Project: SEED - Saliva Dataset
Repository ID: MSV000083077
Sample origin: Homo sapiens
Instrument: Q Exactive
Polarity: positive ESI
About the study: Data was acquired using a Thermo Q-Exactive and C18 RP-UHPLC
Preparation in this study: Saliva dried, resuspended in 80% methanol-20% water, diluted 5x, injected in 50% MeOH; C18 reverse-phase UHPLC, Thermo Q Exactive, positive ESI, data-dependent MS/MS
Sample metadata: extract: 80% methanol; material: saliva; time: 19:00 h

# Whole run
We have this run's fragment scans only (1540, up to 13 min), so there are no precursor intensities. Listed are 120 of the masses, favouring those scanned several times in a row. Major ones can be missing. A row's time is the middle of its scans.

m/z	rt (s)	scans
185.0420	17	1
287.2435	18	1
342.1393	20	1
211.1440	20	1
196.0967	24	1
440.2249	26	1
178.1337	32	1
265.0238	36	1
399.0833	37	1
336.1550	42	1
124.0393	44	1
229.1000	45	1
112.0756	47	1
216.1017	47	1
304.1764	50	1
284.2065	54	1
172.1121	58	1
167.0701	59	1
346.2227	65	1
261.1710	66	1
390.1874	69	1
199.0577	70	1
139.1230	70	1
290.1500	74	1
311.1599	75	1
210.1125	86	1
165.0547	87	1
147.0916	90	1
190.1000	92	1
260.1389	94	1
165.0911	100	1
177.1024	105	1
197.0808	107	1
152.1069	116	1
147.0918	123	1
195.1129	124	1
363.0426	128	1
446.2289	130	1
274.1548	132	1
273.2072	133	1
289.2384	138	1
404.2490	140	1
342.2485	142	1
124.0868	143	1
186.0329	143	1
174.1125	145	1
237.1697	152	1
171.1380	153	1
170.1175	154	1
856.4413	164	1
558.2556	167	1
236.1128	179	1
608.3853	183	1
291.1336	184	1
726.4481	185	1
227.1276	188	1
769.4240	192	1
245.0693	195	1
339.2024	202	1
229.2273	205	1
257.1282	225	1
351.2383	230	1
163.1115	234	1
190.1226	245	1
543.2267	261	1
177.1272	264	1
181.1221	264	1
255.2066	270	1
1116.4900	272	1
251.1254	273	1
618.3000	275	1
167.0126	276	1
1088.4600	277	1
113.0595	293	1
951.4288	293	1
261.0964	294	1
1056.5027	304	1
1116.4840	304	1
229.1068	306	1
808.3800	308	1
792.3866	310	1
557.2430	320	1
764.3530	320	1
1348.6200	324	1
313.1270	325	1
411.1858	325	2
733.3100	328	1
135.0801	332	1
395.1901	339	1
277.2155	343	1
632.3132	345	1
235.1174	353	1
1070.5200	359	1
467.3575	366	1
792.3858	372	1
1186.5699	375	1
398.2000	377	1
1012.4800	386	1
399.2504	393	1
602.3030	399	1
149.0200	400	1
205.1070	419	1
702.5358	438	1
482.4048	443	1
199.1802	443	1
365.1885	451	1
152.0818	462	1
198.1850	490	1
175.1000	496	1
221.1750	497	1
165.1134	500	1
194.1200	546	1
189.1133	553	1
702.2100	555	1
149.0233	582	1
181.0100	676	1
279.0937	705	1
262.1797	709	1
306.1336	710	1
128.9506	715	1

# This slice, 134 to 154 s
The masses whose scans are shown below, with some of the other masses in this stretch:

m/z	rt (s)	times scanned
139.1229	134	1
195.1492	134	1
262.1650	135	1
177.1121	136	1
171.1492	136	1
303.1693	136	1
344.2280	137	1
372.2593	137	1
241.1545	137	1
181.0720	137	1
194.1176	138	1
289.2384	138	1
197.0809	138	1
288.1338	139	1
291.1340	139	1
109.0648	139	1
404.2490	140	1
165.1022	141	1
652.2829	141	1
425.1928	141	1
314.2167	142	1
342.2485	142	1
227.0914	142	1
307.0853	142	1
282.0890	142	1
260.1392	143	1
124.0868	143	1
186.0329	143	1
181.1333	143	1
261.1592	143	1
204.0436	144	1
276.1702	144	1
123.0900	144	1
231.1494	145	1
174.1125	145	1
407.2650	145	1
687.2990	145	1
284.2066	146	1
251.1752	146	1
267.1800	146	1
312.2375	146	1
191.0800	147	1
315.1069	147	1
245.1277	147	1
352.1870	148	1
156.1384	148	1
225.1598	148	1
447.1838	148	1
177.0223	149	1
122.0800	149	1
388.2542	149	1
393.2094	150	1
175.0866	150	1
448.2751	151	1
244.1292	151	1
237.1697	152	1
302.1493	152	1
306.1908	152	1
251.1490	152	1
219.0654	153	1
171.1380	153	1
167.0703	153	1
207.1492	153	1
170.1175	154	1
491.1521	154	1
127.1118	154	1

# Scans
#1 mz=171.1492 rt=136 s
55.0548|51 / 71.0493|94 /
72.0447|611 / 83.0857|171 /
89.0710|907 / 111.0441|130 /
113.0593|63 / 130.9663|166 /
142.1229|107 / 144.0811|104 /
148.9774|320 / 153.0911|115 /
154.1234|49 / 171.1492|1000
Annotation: Ion C9H19N2O+, likely [M+H]+ of C9H18N2O; structure open. Confidence 0.93.
Annotated peaks: 55.0548 C4H7+; 71.0493 C4H7O+; 72.0447 C3H6NO+ (loss of C6H13N); 83.0857 C6H11+ (loss of C3H8N2O); 89.0710 C3H9N2O+ (loss of C6H10); 142.1229 C8H16NO+ (loss of CH3N); 154.1234 C9H16NO+ (loss of NH3); 171.1492 precursor
Candidates for C9H18N2O [M+H]+, with the chance of each: 3-Cyclohexyl-1,1-dimethylurea, CN(C)C(=O)NC1CCCCC1 0.26; other 0.74

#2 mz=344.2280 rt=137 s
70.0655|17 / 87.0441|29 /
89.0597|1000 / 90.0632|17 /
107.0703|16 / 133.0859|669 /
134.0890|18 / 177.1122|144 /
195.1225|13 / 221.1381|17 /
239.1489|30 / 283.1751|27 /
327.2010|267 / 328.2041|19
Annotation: heptaethylene glycol, OCCOCCOCCOCCOCCOCCOCCO; C14H30O8, [M+NH4]+. No standard was run. Confidence 0.96. Likely class: Organooxygen compounds.
Annotated peaks: 89.0597 C4H9O2+; 133.0859 C6H13O3+; 177.1122 C8H17O4+; 327.2010 C14H31O8+ (loss of NH3)
Candidates for C14H30O8 [M+NH4]+, with the chance of each: heptaethylene glycol, OCCOCCOCCOCCOCCOCCOCCO 0.96; other 0.04

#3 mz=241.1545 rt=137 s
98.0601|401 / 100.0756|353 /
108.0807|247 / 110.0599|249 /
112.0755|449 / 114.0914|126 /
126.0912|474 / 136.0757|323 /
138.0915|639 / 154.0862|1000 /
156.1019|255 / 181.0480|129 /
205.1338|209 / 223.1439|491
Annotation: Ion C12H21N2O3+, likely [M+H]+ of C12H20N2O3; structure open. Confidence 0.95.
Annotated peaks: 98.0601 C5H8NO+; 100.0756 C5H10NO+; 108.0807 C7H10N+; 110.0599 C6H8NO+; 112.0755 C6H10NO+; 114.0914 C6H12NO+; 126.0912 C7H12NO+; 136.0757 C8H10NO+; 138.0915 C8H12NO+; 154.0862 C8H12NO2+ (loss of C4H9NO); 156.1019 C8H14NO2+ (loss of C4H7NO); 205.1338 C12H17N2O+ (loss of 2 H2O); 223.1439 C12H19N2O2+ (loss of H2O)

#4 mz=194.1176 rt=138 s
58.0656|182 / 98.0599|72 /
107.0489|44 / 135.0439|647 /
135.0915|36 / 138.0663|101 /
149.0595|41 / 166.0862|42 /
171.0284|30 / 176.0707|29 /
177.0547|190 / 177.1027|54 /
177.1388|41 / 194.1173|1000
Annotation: Ion C11H16NO2+, likely [M+H]+ of C11H15NO2; structure open. Confidence 0.90.
Annotated peaks: 58.0656 C3H8N+; 98.0599 C5H8NO+ (loss of C6H8O); 107.0489 C7H7O+ (loss of C4H9NO); 135.0439 C8H7O2+ (loss of C3H9N); 149.0595 C9H9O2+ (loss of C2H7N); 166.0862 C9H12NO2+ (loss of C2H4); 194.1173 precursor

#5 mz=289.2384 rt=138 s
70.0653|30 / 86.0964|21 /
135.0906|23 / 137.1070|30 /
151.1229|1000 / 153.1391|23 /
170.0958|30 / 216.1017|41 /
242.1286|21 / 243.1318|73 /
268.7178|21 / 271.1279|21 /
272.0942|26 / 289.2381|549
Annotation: Low-mass fragments fit 151.1229 C9H15N2+. Tentative formulas, best first: C17H29N4+ 0.22. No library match.

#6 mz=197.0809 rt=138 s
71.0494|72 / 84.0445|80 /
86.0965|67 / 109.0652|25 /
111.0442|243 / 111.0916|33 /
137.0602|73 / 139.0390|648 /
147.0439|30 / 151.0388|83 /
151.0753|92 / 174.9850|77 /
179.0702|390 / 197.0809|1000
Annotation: Level 4: C10H12O4 | [M+H]+.
Annotated peaks: 71.0494 C4H7O+; 111.0442 C6H7O2+ (loss of C4H6O2); 137.0602 C8H9O2+ (loss of C2H4O2); 139.0390 C7H7O3+ (loss of C3H6O); 147.0439 C9H7O2+; 151.0388 C8H7O3+ (loss of C2H6O); 151.0753 C9H11O2+ (loss of CH2O2); 179.0702 C10H11O3+ (loss of H2O); 197.0809 precursor

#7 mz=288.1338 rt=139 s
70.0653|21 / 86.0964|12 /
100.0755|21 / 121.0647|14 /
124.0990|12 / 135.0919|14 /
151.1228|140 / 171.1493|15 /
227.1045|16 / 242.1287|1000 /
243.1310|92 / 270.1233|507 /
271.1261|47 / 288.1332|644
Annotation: The ion is C15H18N3O3+. Confidence 0.97.
Annotated peaks: 151.1228 C9H15N2+; 242.1287 C14H16N3O+ (loss of CH2O2); 270.1233 C15H16N3O2+ (loss of H2O); 288.1332 precursor

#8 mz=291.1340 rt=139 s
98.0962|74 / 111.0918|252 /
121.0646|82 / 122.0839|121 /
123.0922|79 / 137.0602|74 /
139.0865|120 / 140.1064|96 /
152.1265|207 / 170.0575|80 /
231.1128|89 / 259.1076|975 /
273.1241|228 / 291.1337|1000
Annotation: Ion C15H19N2O4+, likely [M+H]+ of C15H18N2O4; structure open. Confidence 0.84.
Annotated peaks: 98.0962 C6H12N+; 111.0918 C6H11N2+; 121.0646 C8H9O+; 122.0839 C7H10N2+•; 123.0922 C7H11N2+; 137.0602 C8H9O2+; 139.0865 C7H11N2O+; 140.1064 C8H14NO+; 231.1128 C13H15N2O2+ (loss of C2H4O2); 259.1076 C14H15N2O3+ (loss of CH4O); 273.1241 C15H17N2O3+ (loss of H2O); 291.1337 precursor

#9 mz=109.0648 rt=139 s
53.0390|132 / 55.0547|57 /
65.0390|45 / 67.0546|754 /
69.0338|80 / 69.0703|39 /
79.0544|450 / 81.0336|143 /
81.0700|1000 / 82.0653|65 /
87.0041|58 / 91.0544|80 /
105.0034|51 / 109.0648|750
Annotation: Ion C7H9O+, likely [M+H]+ of C7H8O; structure open. Confidence 0.97.
Annotated peaks: 53.0390 C4H5+ (loss of C3H4O); 55.0547 C4H7+ (loss of C3H2O); 65.0390 C5H5+ (loss of C2H4O); 67.0546 C5H7+ (loss of C2H2O); 69.0338 C4H5O+ (loss of C3H4); 79.0544 C6H7+ (loss of CH2O); 81.0336 C5H5O+ (loss of C2H4); 81.0700 C6H9+ (loss of CO); 91.0544 C7H7+ (loss of H2O); 109.0648 precursor

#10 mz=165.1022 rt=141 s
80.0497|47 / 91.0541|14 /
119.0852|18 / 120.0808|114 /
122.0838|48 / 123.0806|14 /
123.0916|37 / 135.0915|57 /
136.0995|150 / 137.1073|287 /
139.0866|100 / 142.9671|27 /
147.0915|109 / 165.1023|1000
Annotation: Ion C9H13N2O+, likely [M+H]+ of C9H12N2O; structure open. Confidence 0.75.
Annotated peaks: 80.0497 C5H6N+ (loss of C4H7NO); 91.0541 C7H7+ (loss of C2H6N2O); 120.0808 C8H10N+ (loss of CH3NO); 122.0838 C7H10N2+•; 123.0806 C8H11O+ (loss of CH2N2); 123.0916 C7H11N2+ (loss of C2H2O); 135.0915 C8H11N2+ (loss of CH2O); 136.0995 C8H12N2+•; 137.1073 C8H13N2+ (loss of CO); 139.0866 C7H11N2O+ (loss of C2H2); 147.0915 C9H11N2+ (loss of H2O); 165.1023 precursor

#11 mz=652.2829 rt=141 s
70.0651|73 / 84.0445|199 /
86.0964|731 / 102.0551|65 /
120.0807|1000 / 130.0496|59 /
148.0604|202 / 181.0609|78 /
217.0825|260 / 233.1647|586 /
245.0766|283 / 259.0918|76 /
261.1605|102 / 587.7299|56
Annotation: Ion C29H42N5O12+, likely [M+H]+ of C29H41N5O12; structure open. Confidence 0.99. Likely class: Polypeptides.
Annotated peaks: 70.0651 C4H8N+; 84.0445 C4H6NO+; 86.0964 C5H12N+; 102.0551 C4H8NO2+; 120.0807 C8H10N+; 130.0496 C5H8NO3+; 148.0604 C5H10NO4+; 181.0609 C8H9N2O3+; 217.0825 C8H13N2O5+; 233.1647 C14H21N2O+; 245.0766 C9H13N2O6+; 259.0918 C10H15N2O6+; 261.1605 C15H21N2O2+
Candidates for C29H41N5O12 [M+H]+, with the chance of each: CCC(C)C(NC(=O)C(N)Cc1ccccc1)C(=O)NC(CC(=O)O)C(=O)NC(CCC(=O)O)C(=O)NC(CCC(=O)O)C(=O)O (in silico) 0.15; CC(C)CC(NC(=O)C(N)Cc1ccccc1)C(=O)NC(CC(=O)O)C(=O)NC(CCC(=O)O)C(=O)NC(CCC(=O)O)C(=O)O (in silico) 0.06; other 0.79

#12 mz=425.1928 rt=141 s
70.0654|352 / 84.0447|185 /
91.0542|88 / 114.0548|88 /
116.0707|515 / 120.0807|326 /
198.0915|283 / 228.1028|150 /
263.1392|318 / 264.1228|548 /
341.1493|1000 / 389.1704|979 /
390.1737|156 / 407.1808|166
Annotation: Ion C20H29N2O8+, likely [M+H]+ of C20H28N2O8; structure open. Confidence 0.93. Likely class: Carboxylic acids and derivatives.
Annotated peaks: 70.0654 C4H8N+; 84.0447 C4H6NO+; 91.0542 C7H7+; 114.0548 C5H8NO2+; 116.0707 C5H10NO2+; 120.0807 C8H10N+; 198.0915 C13H12NO+; 228.1028 C14H14NO2+; 263.1392 C14H19N2O3+; 264.1228 C14H18NO4+; 341.1493 C19H21N2O4+; 389.1704 C20H25N2O6+ (loss of 2 H2O); 407.1808 C20H27N2O7+ (loss of H2O)
Candidates for C20H28N2O8 [M+H]+, with the chance of each: O=C(CNC(Cc1ccccc1)C(=O)N1CCCC1C(=O)O)C(O)C(O)C(O)CO (in silico) 0.13; O=C(O)C1CCCN1C(=O)C(Cc1ccccc1)NCC1(O)OC(CO)C(O)C1O (in silico) 0.04; other 0.83

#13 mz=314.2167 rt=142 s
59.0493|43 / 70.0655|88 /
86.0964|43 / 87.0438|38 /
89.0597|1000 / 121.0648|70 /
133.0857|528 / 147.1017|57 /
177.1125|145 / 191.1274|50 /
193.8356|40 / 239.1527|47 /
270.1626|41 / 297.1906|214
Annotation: Ion C13H32NO7+, likely [M+NH4]+ of C13H28O7; structure open. Confidence 0.98. Likely class: Organooxygen compounds.
Annotated peaks: 59.0493 C3H7O+; 89.0597 C4H9O2+; 121.0648 C8H9O+; 133.0857 C6H13O3+; 147.1017 C7H15O3+; 297.1906 C13H29O7+ (loss of NH3)

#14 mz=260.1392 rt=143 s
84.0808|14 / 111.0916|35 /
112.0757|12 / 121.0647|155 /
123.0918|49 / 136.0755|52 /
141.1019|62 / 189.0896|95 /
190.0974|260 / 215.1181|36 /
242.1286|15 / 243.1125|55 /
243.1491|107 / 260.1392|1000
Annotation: Ion C14H18N3O2+, likely [M+H]+ of C14H17N3O2; structure open. Confidence 0.84.
Annotated peaks: 84.0808 C5H10N+; 111.0916 C6H11N2+; 112.0757 C6H10NO+; 121.0647 C8H9O+; 123.0918 C7H11N2+; 136.0755 C8H10NO+; 141.1019 C7H13N2O+; 189.0896 C10H11N3O+•; 190.0974 C10H12N3O+ (loss of C4H6O); 215.1181 C13H15N2O+ (loss of CH3NO); 242.1286 C14H16N3O+ (loss of H2O); 243.1125 C14H15N2O2+ (loss of NH3); 260.1392 precursor

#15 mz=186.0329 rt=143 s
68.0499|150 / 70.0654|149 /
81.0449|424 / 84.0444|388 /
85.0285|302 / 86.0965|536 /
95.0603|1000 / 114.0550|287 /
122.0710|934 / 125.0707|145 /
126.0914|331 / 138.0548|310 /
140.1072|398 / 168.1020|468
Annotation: Tentative composition C6H8N3O2S+. Confidence 0.63.
Annotated peaks: 68.0499 C4H6N+; 70.0654 C4H8N+; 81.0449 C4H5N2+; 84.0444 C4H6NO+; 85.0285 C4H5O2+; 95.0603 C5H7N2+ (loss of CHNO2S); 114.0550 C5H8NO2+ (loss of CN2S); 122.0710 C6H8N3+ (loss of O2S)

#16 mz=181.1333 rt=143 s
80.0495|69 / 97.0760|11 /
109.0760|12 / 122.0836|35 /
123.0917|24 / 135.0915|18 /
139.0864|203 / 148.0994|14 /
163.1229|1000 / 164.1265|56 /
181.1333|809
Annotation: Ion C10H17N2O+, likely [M+H]+ of C10H16N2O; structure open. Confidence 0.86.
Annotated peaks: 80.0495 C5H6N+; 139.0864 C7H11N2O+ (loss of C3H6); 163.1229 C10H15N2+ (loss of H2O); 181.1333 precursor

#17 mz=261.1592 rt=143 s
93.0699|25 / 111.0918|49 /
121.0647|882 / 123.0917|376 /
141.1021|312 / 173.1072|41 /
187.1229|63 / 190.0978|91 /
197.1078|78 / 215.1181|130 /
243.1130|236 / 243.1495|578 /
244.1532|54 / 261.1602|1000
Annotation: The ion is C15H21N2O2+. Confidence 0.99.
Annotated peaks: 111.0918 C6H11N2+; 121.0647 C8H9O+; 123.0917 C7H11N2+; 141.1021 C7H13N2O+; 173.1072 C11H13N2+ (loss of C4H8O2); 187.1229 C12H15N2+ (loss of C3H6O2); 197.1078 C13H13N2+; 215.1181 C13H15N2O+ (loss of C2H6O); 243.1495 C15H19N2O+ (loss of H2O); 261.1602 precursor

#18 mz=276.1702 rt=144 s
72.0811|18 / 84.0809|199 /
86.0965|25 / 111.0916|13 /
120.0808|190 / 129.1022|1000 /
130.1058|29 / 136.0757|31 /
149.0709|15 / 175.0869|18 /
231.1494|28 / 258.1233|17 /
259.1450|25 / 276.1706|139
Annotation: Tentative composition C15H22N3O2+. Confidence 0.60. Likely class: Carboxylic acids and derivatives.
Annotated peaks: 84.0809 C5H10N+; 120.0808 C8H10N+; 129.1022 C6H13N2O+; 276.1706 precursor
Candidates for C15H23N3O3 [M+H-H2O]+, with the chance of each: phenylalanyllysine, NCCCCC(NC(=O)C(N)Cc1ccccc1)C(=O)O 0.07; Lysylphenylalanine, NCCCCC(N)C(=O)NC(Cc1ccccc1)C(=O)O 0.05; other 0.88

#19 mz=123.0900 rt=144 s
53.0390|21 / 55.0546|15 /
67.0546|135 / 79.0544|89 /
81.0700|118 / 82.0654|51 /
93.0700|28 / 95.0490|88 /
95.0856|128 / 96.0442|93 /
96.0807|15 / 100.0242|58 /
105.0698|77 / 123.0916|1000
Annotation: Low-mass fragments fit 96.0807 C6H10N+, 95.0856 C7H11+, 93.0700 C7H9+, 82.0654 C5H8N+, 81.0700 C6H9+, 79.0544 C6H7+, 55.0546 C4H7+. No formula scored well. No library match.

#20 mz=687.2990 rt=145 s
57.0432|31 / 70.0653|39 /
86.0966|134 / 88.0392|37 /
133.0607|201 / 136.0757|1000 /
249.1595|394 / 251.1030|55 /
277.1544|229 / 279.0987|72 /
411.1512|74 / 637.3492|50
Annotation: Ion C32H43N6O11+, likely [M+H]+ of C32H42N6O11; structure open. Confidence 0.99.
Annotated peaks: 86.0966 C5H12N+; 133.0607 C4H9N2O3+; 136.0757 C8H10NO+; 249.1595 C14H21N2O2+; 277.1544 C15H21N2O3+; 411.1512 C17H23N4O8+

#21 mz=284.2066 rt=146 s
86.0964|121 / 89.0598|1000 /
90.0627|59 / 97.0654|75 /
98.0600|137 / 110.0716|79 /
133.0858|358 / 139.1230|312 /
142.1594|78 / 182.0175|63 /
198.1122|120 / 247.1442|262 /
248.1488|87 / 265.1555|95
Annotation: Tentatively 3,6,9,12,15-Pentaoxaheptadecan-1-ol, CCOCCOCCOCCOCCOCCO (C12H26O6, [M+NH4]+). Confidence 0.56. Likely class: Organooxygen compounds. This scan alone may not settle the call.
Annotated peaks: 89.0598 C4H9O2+; 97.0654 C6H9O+; 133.0858 C6H13O3+
Candidates for C12H26O6 [M+NH4]+, with the chance of each: 3,6,9,12,15-Pentaoxaheptadecan-1-ol, CCOCCOCCOCCOCCOCCO 0.56; other 0.44

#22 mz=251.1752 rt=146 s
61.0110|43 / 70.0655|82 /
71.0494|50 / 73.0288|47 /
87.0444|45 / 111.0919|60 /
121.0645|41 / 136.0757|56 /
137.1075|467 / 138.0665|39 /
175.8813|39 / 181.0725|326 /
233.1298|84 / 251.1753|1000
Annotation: Tentative composition C14H23N2O2+. Confidence 0.81.
Annotated peaks: 70.0655 C4H8N+; 71.0494 C4H7O+; 73.0288 C3H5O2+; 87.0444 C4H7O2+; 111.0919 C6H11N2+; 121.0645 C8H9O+; 136.0757 C8H10NO+; 137.1075 C8H13N2+; 251.1753 precursor

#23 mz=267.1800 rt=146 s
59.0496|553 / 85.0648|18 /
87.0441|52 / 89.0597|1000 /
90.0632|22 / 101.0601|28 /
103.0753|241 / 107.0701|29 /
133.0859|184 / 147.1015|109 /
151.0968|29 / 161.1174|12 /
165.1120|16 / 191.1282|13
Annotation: Appears at about the same time as scan 21, and together they fit one molecule, C12H26O6, as [M+NH4]+ there and [M+H]+ here. So this ion is probably C12H27O6+.
Annotated peaks: 59.0496 C3H7O+; 87.0441 C4H7O2+; 89.0597 C4H9O2+; 103.0753 C5H11O2+; 133.0859 C6H13O3+; 147.1015 C7H15O3+

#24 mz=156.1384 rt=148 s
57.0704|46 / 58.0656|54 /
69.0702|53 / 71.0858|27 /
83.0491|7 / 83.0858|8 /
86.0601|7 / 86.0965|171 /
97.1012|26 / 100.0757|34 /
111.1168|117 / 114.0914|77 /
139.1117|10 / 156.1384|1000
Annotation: The ion is C9H18NO+. Confidence 1.00.
Annotated peaks: 57.0704 C4H9+ (loss of C5H9NO); 58.0656 C3H8N+ (loss of C6H10O); 69.0702 C5H9+ (loss of C4H9NO); 71.0858 C5H11+ (loss of C4H7NO); 83.0858 C6H11+ (loss of C3H7NO); 86.0965 C5H12N+ (loss of C4H6O); 97.1012 C7H13+ (loss of C2H5NO); 100.0757 C5H10NO+ (loss of C4H8); 111.1168 C8H15+ (loss of CH3NO); 114.0914 C6H12NO+ (loss of C3H6); 139.1117 C9H15O+ (loss of NH3); 156.1384 precursor

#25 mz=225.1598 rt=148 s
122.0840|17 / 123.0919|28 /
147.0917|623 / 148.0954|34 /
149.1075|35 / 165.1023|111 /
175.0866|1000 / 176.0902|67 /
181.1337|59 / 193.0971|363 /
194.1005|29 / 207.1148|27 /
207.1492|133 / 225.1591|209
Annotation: Tentative composition C12H21N2O2+.

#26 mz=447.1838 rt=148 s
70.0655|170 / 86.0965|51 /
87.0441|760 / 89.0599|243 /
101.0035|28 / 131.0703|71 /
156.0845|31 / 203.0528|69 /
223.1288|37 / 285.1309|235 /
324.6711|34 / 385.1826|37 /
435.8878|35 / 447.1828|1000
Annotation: Precursor loses C6H10O5 to 285.1309. Low-mass fragments fit 131.0703 C6H11O3+, 89.0599 C4H9O2+, 87.0441 C4H7O2+, 86.0965 C5H12N+, 70.0655 C4H8N+. Possible markers: 89.0599 (polyethylene glycol unit), 70.0655 (proline immonium). No formula scored well. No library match.

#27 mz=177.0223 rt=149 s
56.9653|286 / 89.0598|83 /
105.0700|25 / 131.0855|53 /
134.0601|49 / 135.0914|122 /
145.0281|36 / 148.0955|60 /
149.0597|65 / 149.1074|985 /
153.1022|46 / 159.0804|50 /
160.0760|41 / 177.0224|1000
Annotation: Low-mass fragments fit 89.0598 C4H9O2+. No formula scored well. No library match.

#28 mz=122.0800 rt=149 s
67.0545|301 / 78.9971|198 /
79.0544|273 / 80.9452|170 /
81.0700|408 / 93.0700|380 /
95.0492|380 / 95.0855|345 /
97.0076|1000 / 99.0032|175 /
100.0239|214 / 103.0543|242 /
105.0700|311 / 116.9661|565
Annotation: No formula scored well. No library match.

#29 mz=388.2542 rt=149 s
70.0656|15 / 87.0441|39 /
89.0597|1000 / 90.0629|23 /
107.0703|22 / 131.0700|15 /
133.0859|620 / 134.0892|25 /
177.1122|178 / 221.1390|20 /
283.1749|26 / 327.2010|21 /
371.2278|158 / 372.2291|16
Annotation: Octaethylene glycol, OCCOCCOCCOCCOCCOCCOCCOCCO; C16H34O9, [M+NH4]+. No standard was run. Confidence 0.90. Likely class: Organooxygen compounds.
Annotated peaks: 89.0597 C4H9O2+; 133.0859 C6H13O3+; 177.1122 C8H17O4+; 371.2278 C16H35O9+ (loss of NH3)
Candidates for C16H34O9 [M+NH4]+, with the chance of each: Octaethylene glycol, OCCOCCOCCOCCOCCOCCOCCOCCO 0.90; other 0.10

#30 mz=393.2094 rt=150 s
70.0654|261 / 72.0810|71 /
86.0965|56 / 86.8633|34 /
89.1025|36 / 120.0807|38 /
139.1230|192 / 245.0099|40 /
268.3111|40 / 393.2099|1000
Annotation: Appears at about the same time as scan 29, and the two masses fit one molecule, C16H34O9, as [M+NH4]+ there and [M+Na]+ here. Without that clue: Low-mass fragments fit 139.1230 C8H15N2+, 120.0807 C8H10N+, 86.0965 C5H12N+, 72.0810 C4H10N+, 70.0654 C4H8N+. Possible markers: 86.0965 (leucine or isoleucine immonium), 70.0654 (proline immonium). Tentative formulas, best first: C14H29N6O7+ 0.29. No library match.

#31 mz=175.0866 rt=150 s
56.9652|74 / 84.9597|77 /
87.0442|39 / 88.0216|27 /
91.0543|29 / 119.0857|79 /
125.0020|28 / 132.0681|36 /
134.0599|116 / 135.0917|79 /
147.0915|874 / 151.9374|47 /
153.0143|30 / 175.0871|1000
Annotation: Ion C10H11N2O+, likely [M+H]+ of C10H10N2O; structure open. Confidence 0.91.
Annotated peaks: 119.0857 C9H11+ (loss of CN2O); 134.0599 C8H8NO+ (loss of C2H3N); 147.0915 C9H11N2+ (loss of CO); 175.0871 precursor

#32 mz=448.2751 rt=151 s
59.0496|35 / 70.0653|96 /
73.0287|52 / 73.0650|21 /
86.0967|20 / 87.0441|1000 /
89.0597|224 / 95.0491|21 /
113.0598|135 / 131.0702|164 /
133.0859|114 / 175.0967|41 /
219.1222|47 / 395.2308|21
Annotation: Tentative composition C18H42NO11+. Confidence 0.66.
Annotated peaks: 73.0287 C3H5O2+; 87.0441 C4H7O2+; 89.0597 C4H9O2+; 113.0598 C6H9O2+; 131.0702 C6H11O3+; 133.0859 C6H13O3+; 175.0967 C8H15O4+; 219.1222 C10H19O5+

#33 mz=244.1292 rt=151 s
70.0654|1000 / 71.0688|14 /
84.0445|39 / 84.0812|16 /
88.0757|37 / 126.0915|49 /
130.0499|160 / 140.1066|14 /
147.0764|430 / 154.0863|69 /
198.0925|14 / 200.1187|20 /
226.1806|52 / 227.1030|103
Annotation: [M+H]+ of C10H17N3O4; probably Pro-Gln, NC(=O)CCC(NC(=O)C1CCCN1)C(=O)O or a near isomer. Confidence 0.82. Likely class: Carboxylic acids and derivatives.
Annotated peaks: 70.0654 C4H8N+; 126.0915 C7H12NO+; 130.0499 C5H8NO3+; 147.0764 C5H11N2O3+ (loss of C5H7NO); 154.0863 C8H12NO2+ (loss of C2H6N2O2); 227.1030 C10H15N2O4+ (loss of NH3)

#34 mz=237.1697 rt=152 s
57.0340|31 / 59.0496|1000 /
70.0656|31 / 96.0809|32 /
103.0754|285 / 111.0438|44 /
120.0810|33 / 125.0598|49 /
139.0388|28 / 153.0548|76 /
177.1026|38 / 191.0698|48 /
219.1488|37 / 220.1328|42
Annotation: Ion C11H25O5+, likely [M+H]+ of C11H24O5; structure open. Confidence 0.91. Likely class: Organooxygen compounds. This scan alone may not settle the call.
Annotated peaks: 59.0496 C3H7O+; 103.0754 C5H11O2+; 111.0438 C6H7O2+; 125.0598 C7H9O2+
Candidates for C11H24O5 [M+H]+, with the chance of each: COCCOCCCOCCOCCOC (in silico) 0.08; COCCOCCOCC(C)OCCOC (in silico) 0.06; 1-[1-[2-(2-methoxyethoxy)ethoxy]propan-2-yloxy]propan-2-ol, COCCOCCOCC(C)OCC(C)O 0.03; other 0.83

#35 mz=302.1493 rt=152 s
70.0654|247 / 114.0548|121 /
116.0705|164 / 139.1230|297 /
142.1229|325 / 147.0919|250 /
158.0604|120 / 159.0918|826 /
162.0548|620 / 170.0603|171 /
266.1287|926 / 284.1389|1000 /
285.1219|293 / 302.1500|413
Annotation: [M+H]+ of C16H19N3O3; probably trp-pro, NC(Cc1c[nH]c2ccccc12)C(=O)N1CCCC1C(=O)O or a near isomer. Confidence 0.75.
Annotated peaks: 70.0654 C4H8N+; 114.0548 C5H8NO2+; 116.0705 C5H10NO2+; 139.1230 C8H15N2+; 142.1229 C8H16NO+; 147.0919 C9H11N2+; 158.0604 C10H8NO+; 159.0918 C10H11N2+; 162.0548 C9H8NO2+; 170.0603 C11H8NO+; 266.1287 C16H16N3O+ (loss of 2 H2O); 284.1389 C16H18N3O2+ (loss of H2O); 302.1500 precursor

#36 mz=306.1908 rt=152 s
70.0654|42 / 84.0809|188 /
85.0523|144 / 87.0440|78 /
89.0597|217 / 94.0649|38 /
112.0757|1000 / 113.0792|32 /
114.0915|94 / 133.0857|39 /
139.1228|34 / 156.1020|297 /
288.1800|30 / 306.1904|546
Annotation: Ion C14H28NO6+, likely [M+H]+ of C14H27NO6; structure open. Confidence 0.81.
Annotated peaks: 70.0654 C4H8N+; 84.0809 C5H10N+; 87.0440 C4H7O2+; 89.0597 C4H9O2+; 112.0757 C6H10NO+; 114.0915 C6H12NO+; 156.1020 C8H14NO2+; 306.1904 precursor

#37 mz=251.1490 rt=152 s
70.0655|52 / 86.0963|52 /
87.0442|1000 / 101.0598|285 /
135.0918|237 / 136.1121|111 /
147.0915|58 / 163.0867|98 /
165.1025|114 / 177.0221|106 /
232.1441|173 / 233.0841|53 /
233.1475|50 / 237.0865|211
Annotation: Tentative composition C11H23O6+. This scan alone may not settle the call. Confidence 0.86.
Annotated peaks: 87.0442 C4H7O2+; 101.0598 C5H9O2+

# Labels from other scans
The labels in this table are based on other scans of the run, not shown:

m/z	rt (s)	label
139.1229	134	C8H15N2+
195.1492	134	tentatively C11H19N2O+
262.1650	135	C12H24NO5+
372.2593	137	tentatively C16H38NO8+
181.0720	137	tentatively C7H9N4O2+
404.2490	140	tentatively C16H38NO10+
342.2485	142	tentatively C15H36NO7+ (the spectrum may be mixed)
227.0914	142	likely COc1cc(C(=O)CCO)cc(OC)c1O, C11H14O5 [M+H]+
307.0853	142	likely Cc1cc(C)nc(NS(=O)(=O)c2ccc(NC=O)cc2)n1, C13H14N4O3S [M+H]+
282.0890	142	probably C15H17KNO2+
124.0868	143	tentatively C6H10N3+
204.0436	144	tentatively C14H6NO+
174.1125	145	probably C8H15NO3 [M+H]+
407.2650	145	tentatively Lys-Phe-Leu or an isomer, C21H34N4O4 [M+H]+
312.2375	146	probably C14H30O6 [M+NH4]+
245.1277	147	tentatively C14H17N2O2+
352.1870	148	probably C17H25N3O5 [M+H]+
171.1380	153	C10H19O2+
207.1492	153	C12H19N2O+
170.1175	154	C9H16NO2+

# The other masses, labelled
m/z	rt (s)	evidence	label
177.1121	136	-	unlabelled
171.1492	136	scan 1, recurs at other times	probably C9H18N2O [M+H]+ (perhaps background, or a peak's tail)
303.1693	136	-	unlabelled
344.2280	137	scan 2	heptaethylene glycol, C14H30O8 [M+NH4]+, usually a lab contaminant
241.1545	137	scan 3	probably C12H20N2O3 [M+H]+
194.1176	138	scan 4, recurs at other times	probably C11H15NO2 [M+H]+ (perhaps background, or a peak's tail)
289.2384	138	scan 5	unlabelled
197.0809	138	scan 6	probably C10H12O4 [M+H]+
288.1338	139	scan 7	C15H18N3O3+
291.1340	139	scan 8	probably C15H18N2O4 [M+H]+
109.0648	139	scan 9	probably C7H8O [M+H]+
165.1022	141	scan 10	probably C9H12N2O [M+H]+
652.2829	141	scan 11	probably C29H41N5O12 [M+H]+
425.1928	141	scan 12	probably C20H28N2O8 [M+H]+
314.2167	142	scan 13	probably C13H28O7 [M+NH4]+
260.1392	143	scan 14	probably C14H17N3O2 [M+H]+
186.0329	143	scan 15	tentatively C6H8N3O2S+
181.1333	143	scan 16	probably C10H16N2O [M+H]+
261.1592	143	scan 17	C15H21N2O2+
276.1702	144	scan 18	tentatively C15H22N3O2+
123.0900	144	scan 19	unlabelled
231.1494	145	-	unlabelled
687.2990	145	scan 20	probably C32H42N6O11 [M+H]+
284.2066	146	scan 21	tentatively 3,6,9,12,15-Pentaoxaheptadecan-1-ol, C12H26O6 [M+NH4]+, usually a lab contaminant
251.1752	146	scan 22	tentatively C14H23N2O2+
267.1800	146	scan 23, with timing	probably [M+H]+ of the molecule that gives 284.2066 (tentatively 3,6,9,12,15-Pentaoxaheptadecan-1-ol), usually a lab contaminant
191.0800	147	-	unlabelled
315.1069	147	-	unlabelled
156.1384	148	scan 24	C9H18NO+
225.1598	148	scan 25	tentatively C12H21N2O2+
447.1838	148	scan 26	unlabelled
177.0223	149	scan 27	unlabelled
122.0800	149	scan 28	unlabelled
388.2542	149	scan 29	Octaethylene glycol, C16H34O9 [M+NH4]+, usually a lab contaminant
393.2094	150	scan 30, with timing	probably [M+Na]+ of the molecule that gives 388.2542 (Octaethylene glycol), usually a lab contaminant
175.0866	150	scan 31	probably C10H10N2O [M+H]+
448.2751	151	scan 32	tentatively C18H42NO11+
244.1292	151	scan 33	likely Pro-Gln or an isomer, C10H17N3O4 [M+H]+
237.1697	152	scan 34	probably C11H24O5 [M+H]+
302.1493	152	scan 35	likely trp-pro or an isomer, C16H19N3O3 [M+H]+
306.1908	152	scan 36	probably C14H27NO6 [M+H]+
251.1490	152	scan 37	tentatively C11H23O6+
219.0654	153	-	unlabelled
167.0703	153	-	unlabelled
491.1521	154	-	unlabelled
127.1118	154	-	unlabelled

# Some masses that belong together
- At 146 s, 2 masses probably come from one molecule, tentatively 3,6,9,12,15-Pentaoxaheptadecan-1-ol (C12H26O6), usually a lab contaminant: 284.2066 [M+NH4]+ and 267.1800 [M+H]+.
- At 149 s, 2 masses probably come from one molecule, Octaethylene glycol (C16H34O9), usually a lab contaminant: 388.2542 [M+NH4]+ and 393.2094 [M+Na]+.